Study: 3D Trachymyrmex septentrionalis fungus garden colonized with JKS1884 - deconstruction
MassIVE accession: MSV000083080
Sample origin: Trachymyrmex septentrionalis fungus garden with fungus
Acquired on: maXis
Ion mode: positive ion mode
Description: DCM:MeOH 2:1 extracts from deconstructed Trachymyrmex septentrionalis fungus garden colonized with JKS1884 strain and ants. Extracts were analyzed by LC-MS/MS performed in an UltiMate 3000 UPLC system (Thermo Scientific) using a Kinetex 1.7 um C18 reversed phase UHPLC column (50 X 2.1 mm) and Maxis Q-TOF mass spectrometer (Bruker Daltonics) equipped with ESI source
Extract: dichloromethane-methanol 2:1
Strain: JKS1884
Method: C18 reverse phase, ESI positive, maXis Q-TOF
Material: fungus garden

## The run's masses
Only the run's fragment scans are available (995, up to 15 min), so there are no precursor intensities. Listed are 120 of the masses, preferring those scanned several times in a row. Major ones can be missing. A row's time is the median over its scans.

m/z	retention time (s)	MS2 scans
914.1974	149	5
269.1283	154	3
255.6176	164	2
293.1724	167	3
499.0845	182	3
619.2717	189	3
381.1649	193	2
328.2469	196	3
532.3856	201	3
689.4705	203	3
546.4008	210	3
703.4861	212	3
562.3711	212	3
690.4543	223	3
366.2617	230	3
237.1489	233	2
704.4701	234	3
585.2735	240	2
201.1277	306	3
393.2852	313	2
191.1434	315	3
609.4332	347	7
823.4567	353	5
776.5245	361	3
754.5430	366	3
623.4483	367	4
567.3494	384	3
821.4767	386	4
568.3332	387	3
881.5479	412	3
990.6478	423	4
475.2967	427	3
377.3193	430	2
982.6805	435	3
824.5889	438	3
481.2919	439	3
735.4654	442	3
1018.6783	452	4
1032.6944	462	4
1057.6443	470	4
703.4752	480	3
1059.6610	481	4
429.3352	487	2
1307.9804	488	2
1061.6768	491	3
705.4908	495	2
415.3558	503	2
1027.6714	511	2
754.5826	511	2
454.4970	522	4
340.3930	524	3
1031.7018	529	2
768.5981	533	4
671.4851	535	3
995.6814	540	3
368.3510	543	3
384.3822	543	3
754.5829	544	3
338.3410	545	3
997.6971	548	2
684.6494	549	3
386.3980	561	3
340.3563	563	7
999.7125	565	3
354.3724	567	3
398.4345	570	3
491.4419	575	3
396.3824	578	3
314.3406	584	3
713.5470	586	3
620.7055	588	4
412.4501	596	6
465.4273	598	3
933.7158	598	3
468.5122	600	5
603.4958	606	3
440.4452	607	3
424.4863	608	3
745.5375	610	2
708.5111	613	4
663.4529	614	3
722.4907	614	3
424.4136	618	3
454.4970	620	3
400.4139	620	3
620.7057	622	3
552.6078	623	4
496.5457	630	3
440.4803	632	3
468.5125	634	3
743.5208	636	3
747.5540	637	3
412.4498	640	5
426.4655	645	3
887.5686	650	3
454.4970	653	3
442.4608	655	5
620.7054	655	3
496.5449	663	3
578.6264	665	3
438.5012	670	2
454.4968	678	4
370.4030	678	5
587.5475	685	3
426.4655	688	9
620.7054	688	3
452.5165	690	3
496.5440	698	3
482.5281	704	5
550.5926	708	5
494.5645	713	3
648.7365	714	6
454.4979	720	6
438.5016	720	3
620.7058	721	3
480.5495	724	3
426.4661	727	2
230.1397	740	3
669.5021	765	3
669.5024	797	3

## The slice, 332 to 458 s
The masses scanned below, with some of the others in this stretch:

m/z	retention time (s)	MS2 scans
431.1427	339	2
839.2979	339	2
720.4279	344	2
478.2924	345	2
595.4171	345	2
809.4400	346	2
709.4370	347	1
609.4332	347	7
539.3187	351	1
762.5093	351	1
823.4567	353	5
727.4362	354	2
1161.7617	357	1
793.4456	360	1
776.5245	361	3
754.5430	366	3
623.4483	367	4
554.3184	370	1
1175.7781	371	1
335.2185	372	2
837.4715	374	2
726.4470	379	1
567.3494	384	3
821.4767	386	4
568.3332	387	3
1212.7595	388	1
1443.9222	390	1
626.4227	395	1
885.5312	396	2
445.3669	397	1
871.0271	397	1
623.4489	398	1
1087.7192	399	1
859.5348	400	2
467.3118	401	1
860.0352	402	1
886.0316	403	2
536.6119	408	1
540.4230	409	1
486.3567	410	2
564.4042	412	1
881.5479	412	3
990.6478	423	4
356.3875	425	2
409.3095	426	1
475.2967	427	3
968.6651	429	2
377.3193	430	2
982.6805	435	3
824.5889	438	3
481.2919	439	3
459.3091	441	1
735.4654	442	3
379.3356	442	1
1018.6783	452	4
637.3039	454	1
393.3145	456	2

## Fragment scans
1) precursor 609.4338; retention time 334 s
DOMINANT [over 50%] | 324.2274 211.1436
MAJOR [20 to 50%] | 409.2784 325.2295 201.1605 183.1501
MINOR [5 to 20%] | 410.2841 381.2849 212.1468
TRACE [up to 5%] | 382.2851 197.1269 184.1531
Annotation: Likely formula C31H56N6O6 ([M+H]+, ion C31H57N6O6+). Confidence 0.81.
Structure candidates for C31H56N6O6 [M+H]+, most likely first: CCC(C)C(NC(=O)C1CCCN1)C(=O)NC(CC(C)C)C(=O)NC(C)(C)C(=O)N1CCCC1C(=O)NC(CO)C(C)C (0.12); other (0.88)
Peak assignments: 183.1501 C10H19N2O+; 201.1605 C10H21N2O2+; 211.1436 C11H19N2O2+; 409.2784 C16H37N6O6+

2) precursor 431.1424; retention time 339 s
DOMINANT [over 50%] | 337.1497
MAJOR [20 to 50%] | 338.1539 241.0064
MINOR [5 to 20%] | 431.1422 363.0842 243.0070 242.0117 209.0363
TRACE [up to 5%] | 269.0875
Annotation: Best ion formula, uncertain: C20H28N2NaO3S2+.

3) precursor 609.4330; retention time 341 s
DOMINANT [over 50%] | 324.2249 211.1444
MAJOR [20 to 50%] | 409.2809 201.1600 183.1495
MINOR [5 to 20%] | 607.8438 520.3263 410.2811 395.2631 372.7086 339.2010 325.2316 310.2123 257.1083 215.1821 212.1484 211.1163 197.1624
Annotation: Likely formula C31H56N6O6 ([M+H]+, ion C31H57N6O6+). Confidence 0.78.
Structure candidates for C31H56N6O6 [M+H]+, most likely first: CCC(C)C(NC(=O)C1CCCN1)C(=O)NC(CC(C)C)C(=O)NC(C)(C)C(=O)N1CCCC1C(=O)NC(CO)C(C)C (0.12); other (0.88)
Peak assignments: 183.1495 C10H19N2O+; 201.1600 C10H21N2O2+; 211.1444 C11H19N2O2+; 257.1083 C18H13N2+; 310.2123 C16H28N3O3+; 324.2249 C12H30N5O5+; 339.2010 C11H27N6O6+; 395.2631 C15H35N6O6+; 409.2809 C21H37N4O4+

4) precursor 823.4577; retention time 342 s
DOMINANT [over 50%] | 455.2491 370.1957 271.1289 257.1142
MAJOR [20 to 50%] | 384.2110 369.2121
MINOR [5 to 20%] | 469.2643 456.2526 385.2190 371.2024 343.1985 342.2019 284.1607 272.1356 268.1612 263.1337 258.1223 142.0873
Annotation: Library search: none. Formula: undetermined. By mass alone: 142.0873 C7H12NO2+.

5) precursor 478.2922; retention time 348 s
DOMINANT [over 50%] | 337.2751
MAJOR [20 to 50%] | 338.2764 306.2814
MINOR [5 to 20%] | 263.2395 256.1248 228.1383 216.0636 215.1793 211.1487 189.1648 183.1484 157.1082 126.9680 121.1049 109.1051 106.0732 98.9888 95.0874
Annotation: Fragments are those of a lysophosphatidylethanolamine. Mass fits LPE 18:2, C23H44NO7P, as [M+H]+. Double-bond position and branching are not determined.
Peak assignments: 189.1648 C14H21+; 211.1487 C16H19+; 215.1793 C16H23+; 216.0636 C5H15NO6P+; 228.1383 C15H18NO+; 306.2814 C20H36NO+; 337.2751 C21H37O3+

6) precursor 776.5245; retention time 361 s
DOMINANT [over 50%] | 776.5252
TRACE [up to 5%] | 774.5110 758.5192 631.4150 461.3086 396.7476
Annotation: [M+Na]+ of C38H71N7O8; a weak lead is Hypocrin NPDG C, CCCCCCCC(=O)NC(C)(C)C(=O)NCC(=O)NC(CC(C)C)C(=O)NC(C)(C)C(=O)NCC(=O)NC(C(=O)NC(CO)CC(C)C)C(C)CC or something close to it. Confidence 0.51. Likely class: Polypeptides. This ion alone may not settle the call.
Peak assignments: 631.4150 C31H56N6NaO6+; 758.5192 C38H69N7NaO7+; 776.5252 C38H71N7NaO8+ precursor

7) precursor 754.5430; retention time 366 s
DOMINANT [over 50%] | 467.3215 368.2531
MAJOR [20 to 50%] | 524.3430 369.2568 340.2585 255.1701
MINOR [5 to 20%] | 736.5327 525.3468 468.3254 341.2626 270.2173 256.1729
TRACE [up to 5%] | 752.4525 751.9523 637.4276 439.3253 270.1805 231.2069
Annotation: Elutes with scan 6, and the two masses fit one molecule, C38H71N7O8, as [M+Na]+ there and [M+H]+ here. [M+H]+ of C38H71N7O8; a weak lead is Hypocrin NPDG C, CCCCCCCC(=O)NC(C)(C)C(=O)NCC(=O)NC(CC(C)C)C(=O)NC(C)(C)C(=O)NCC(=O)NC(C(=O)NC(CO)CC(C)C)C(C)CC or something close to it. Confidence 0.52. Likely class: Polypeptides.
Peak assignments: 255.1701 C13H23N2O3+; 270.2173 C14H28N3O2+; 637.4276 C32H57N6O7+; 736.5327 C38H70N7O7+

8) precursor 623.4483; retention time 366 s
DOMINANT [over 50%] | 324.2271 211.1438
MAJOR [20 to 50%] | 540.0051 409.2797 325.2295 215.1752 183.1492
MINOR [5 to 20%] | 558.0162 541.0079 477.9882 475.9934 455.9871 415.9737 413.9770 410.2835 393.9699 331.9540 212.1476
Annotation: [M+H]+ of C32H58N6O6; a weak lead is CCC(C)C(NC(=O)C1CCCN1)C(=O)NC(CC(C)C)C(=O)NC(C)(C)C(=O)N1CCCC1C(=O)NC(CO)CC(C)C or something close to it. Confidence 0.50.
Structure candidates for C32H58N6O6 [M+H]+, most likely first: CCC(C)C(NC(=O)C1CCCN1)C(=O)NC(CC(C)C)C(=O)NC(C)(C)C(=O)N1CCCC1C(=O)NC(CO)CC(C)C (0.20); other (0.80)
Peak assignments: 183.1492 C10H19N2O+; 211.1438 C11H19N2O2+; 215.1752 C11H23N2O2+

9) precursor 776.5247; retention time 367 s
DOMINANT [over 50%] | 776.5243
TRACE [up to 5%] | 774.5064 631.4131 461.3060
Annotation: [M+Na]+ of C38H71N7O8; a weak lead is Hypocrin NPDG C, CCCCCCCC(=O)NC(C)(C)C(=O)NCC(=O)NC(CC(C)C)C(=O)NC(C)(C)C(=O)NCC(=O)NC(C(=O)NC(CO)CC(C)C)C(C)CC or something close to it. Confidence 0.51. Likely class: Polypeptides. This ion alone may not settle the call.
Peak assignments: 461.3060 C18H42N6NaO6+; 631.4131 C31H56N6NaO6+; 776.5243 C38H71N7NaO8+ precursor

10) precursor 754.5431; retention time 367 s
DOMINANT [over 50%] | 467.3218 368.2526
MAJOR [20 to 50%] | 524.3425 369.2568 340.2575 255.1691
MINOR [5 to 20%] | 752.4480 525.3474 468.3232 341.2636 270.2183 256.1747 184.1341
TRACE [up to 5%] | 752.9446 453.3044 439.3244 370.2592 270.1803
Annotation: Elutes with scan 6, and together they fit one molecule, C38H71N7O8, as [M+Na]+ there and [M+H]+ here. [M+H]+ of C38H71N7O8; a weak lead is Hypocrin NPDG C, CCCCCCCC(=O)NC(C)(C)C(=O)NCC(=O)NC(CC(C)C)C(=O)NC(C)(C)C(=O)NCC(=O)NC(C(=O)NC(CO)CC(C)C)C(C)CC or something close to it. Confidence 0.52. Likely class: Polypeptides.
Peak assignments: 184.1341 C10H18NO2+; 255.1691 C11H21N5O2+•; 270.2183 C14H28N3O2+; 340.2575 C13H34N5O5+; 439.3244 C18H43N6O6+; 453.3044 C18H41N6O7+

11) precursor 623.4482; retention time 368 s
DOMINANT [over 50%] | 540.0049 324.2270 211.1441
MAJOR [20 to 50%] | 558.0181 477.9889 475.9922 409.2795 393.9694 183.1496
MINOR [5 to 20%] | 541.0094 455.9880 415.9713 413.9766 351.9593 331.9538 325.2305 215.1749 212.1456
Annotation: Best ion formula, uncertain: C32H59N6O6+.

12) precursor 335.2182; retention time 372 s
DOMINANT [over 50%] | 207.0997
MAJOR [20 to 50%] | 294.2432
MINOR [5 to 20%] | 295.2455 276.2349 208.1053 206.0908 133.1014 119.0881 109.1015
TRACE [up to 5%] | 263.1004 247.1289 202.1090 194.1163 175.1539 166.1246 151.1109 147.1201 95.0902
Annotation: Best ion formula, uncertain: C18H32NaO4+. Confidence 0.87.
Peak assignments: 109.1015 C8H13+; 133.1014 C10H13+; 207.0997 C10H16NaO3+

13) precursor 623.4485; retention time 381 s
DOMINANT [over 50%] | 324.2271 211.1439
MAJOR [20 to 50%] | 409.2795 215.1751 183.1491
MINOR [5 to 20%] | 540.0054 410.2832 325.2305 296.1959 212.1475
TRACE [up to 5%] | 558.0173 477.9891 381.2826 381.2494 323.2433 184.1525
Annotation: Likely formula C32H58N6O6 ([M+H]+, ion C32H59N6O6+). Confidence 0.75.
Structure candidates for C32H58N6O6 [M+H]+, most likely first: CCC(C)C(NC(=O)C1CCCN1)C(=O)NC(CC(C)C)C(=O)NC(C)(C)C(=O)N1CCCC1C(=O)NC(CO)CC(C)C (0.20); other (0.80)
Peak assignments: 183.1491 C10H19N2O+; 211.1439 C11H19N2O2+; 215.1751 C11H23N2O2+; 381.2494 C19H33N4O4+

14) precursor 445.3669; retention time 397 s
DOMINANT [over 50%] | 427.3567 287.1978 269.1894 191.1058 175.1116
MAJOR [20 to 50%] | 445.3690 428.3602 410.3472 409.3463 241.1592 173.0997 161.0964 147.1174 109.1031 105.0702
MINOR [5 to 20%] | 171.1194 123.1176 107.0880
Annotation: Best ion formula, uncertain: C29H49O3+. This scan alone may not settle the call.

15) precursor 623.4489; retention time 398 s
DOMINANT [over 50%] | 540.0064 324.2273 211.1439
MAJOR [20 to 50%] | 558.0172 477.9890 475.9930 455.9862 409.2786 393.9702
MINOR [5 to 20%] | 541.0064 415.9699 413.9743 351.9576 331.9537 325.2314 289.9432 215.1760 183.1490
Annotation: Best ion formula, uncertain: C32H59N6O6+.

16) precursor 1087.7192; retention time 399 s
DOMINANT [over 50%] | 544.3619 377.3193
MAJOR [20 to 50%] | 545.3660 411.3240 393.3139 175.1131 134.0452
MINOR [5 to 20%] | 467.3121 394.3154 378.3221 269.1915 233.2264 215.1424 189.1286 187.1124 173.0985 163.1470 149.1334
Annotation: The ion at 544.3619 would be the monomer if this is a proton-bound dimer. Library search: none. Formula: undetermined. By mass alone: 149.1334 C11H17+.

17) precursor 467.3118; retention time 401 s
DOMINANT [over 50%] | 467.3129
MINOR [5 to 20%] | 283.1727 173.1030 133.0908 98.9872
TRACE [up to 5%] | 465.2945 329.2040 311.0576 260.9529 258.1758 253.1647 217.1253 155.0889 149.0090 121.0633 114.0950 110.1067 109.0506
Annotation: Best ion formula, uncertain: C28H44NaO4+. This scan alone may not settle the call.

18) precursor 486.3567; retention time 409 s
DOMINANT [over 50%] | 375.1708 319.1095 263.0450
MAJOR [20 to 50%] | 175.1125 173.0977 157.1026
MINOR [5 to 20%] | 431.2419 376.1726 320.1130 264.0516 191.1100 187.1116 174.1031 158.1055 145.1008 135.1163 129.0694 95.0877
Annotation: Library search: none. Formula: undetermined. By mass alone: 145.1008 C11H13+, 135.1163 C10H15+, 129.0694 C10H9+.

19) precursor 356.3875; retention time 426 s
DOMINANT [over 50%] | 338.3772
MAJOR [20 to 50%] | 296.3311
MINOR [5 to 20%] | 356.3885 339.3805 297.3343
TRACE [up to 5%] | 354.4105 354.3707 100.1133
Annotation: Likely formula C23H49NO ([M+H]+, ion C23H50NO+). Confidence 0.94.
Peak assignments: 296.3311 C20H42N+; 338.3772 C23H48N+; 356.3885 C23H50NO+ precursor

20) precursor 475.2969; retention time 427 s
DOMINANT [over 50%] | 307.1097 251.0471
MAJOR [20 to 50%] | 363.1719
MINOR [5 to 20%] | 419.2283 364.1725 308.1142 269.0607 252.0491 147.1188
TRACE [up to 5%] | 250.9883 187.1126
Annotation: [M+H]+ of C28H43O4P; best candidate, uncertain: bis(2,4-ditert-butylphenyl) hydrogen phosphate, CC(C)(C)c1ccc(OP(=O)(O)Oc2ccc(C(C)(C)C)cc2C(C)(C)C)c(C(C)(C)C)c1. Confidence 0.68. Likely class: Organic phosphoric acids and derivatives.
Structure candidates for C28H43O4P [M+H]+, most likely first: bis(2,4-ditert-butylphenyl) hydrogen phosphate, CC(C)(C)c1ccc(OP(=O)(O)Oc2ccc(C(C)(C)C)cc2C(C)(C)C)c(C(C)(C)C)c1 (0.68); other (0.32)
Peak assignments: 251.0471 C12H12O4P+; 307.1097 C16H20O4P+; 363.1719 C20H28O4P+

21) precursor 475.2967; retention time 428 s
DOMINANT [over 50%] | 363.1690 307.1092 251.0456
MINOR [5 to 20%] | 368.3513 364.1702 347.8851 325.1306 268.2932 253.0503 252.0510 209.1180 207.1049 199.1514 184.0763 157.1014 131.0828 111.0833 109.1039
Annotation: Composition C28H44O4P+; not identified further. This scan alone may not settle the call.

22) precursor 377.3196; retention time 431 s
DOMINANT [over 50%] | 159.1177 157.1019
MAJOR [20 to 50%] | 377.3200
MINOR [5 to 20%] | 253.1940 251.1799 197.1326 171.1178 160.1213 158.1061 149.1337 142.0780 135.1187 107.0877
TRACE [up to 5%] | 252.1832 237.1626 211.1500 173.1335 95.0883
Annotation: Best ion formula, uncertain: C28H41+. Confidence 0.75.
Peak assignments: 149.1337 C11H17+; 157.1019 C12H13+; 159.1177 C12H15+; 171.1178 C13H15+; 197.1326 C15H17+; 251.1799 C19H23+; 377.3200 C28H41+ precursor

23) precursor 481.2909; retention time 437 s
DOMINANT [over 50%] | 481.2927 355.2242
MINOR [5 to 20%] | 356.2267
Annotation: Likely formula C28H42O5 ([M+Na]+, ion C28H42NaO5+). Confidence 0.79.
Peak assignments: 355.2242 C21H32NaO3+; 481.2927 C28H42NaO5+ precursor

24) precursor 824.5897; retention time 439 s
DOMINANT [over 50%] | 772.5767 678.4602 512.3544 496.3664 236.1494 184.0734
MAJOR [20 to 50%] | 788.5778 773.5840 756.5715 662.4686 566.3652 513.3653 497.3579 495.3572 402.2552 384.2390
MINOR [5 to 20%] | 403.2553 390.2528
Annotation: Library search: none. Formula: undetermined.

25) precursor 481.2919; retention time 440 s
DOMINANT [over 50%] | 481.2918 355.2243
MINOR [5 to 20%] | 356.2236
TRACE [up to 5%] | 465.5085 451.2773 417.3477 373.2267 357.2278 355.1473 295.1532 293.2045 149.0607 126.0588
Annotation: Likely formula C28H42O5 ([M+Na]+, ion C28H42NaO5+). Confidence 0.75.
Peak assignments: 149.0607 C9H9O2+; 355.2243 C21H32NaO3+; 481.2918 C28H42NaO5+ precursor

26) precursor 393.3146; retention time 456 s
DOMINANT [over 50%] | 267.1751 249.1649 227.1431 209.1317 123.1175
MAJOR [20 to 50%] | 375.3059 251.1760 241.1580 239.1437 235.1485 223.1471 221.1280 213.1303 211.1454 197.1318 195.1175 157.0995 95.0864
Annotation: Best ion formula, uncertain: C28H41O+. Confidence 0.80.
Peak assignments: 95.0864 C7H11+; 123.1175 C9H15+; 195.1175 C15H15+; 197.1318 C15H17+; 209.1317 C16H17+; 227.1431 C16H19O+; 235.1485 C18H19+; 239.1437 C17H19O+; 241.1580 C17H21O+; 249.1649 C19H21+; 267.1751 C19H23O+; 375.3059 C28H39+

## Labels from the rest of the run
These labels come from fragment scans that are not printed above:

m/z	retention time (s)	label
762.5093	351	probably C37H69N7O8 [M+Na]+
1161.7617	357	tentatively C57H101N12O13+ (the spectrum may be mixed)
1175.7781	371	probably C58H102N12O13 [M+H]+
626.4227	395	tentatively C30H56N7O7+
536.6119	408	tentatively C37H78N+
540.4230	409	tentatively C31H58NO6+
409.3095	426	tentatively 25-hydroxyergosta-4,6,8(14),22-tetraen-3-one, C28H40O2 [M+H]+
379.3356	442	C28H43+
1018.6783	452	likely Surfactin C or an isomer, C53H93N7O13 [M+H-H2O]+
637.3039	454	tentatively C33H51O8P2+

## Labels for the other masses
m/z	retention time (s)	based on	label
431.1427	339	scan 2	tentatively C20H28N2NaO3S2+
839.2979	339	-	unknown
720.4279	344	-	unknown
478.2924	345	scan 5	LPE 18:2, C23H44NO7P [M+H]+
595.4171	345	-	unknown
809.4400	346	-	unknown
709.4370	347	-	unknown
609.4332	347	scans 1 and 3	probably C31H56N6O6 [M+H]+
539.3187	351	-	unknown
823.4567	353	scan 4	unknown
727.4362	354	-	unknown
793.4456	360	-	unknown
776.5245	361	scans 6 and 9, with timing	probably [M+Na]+ of the molecule that gives 754.5430 (tentatively Hypocrin NPDG C or an isomer)
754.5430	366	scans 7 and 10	tentatively Hypocrin NPDG C or an isomer, C38H71N7O8 [M+H]+
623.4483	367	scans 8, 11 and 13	tentatively CCC(C)C(NC(=O)C1CCCN1)C(=O)NC(CC(C)C)C(=O)NC(C)(C)C(=O)N1CCCC1C(=O)NC(CO)CC(C)C or an isomer, C32H58N6O6 [M+H]+
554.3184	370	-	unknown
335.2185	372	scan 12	tentatively C18H32NaO4+
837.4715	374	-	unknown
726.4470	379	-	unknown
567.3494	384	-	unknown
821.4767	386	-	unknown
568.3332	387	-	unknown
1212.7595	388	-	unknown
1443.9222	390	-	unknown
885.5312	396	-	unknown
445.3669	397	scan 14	tentatively C29H49O3+
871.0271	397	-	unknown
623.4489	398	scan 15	tentatively C32H59N6O6+
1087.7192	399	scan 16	unknown
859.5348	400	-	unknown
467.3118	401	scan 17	tentatively C28H44NaO4+
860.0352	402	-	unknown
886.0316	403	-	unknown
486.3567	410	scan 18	unknown
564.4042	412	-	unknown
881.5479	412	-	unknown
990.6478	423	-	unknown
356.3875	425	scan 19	probably C23H49NO [M+H]+
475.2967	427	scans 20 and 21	tentatively bis(2,4-ditert-butylphenyl) hydrogen phosphate, C28H43O4P [M+H]+, usually a lab contaminant
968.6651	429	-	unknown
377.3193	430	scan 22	tentatively C28H41+
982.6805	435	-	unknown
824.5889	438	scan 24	unknown
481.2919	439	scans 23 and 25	probably C28H42O5 [M+Na]+
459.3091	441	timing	probably [M+H]+ of the molecule that gives 481.2919 (C28H42O5)
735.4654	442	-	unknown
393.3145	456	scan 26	tentatively C28H41O+

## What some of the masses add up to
- At 366 s, 2 masses probably come from one molecule, tentatively Hypocrin NPDG C or an isomer (C38H71N7O8): 754.5430 [M+H]+ and 776.5245 [M+Na]+.
- At 439 s, 2 masses probably come from one molecule, C28H42O5: 481.2919 [M+Na]+ and 459.3091 [M+H]+.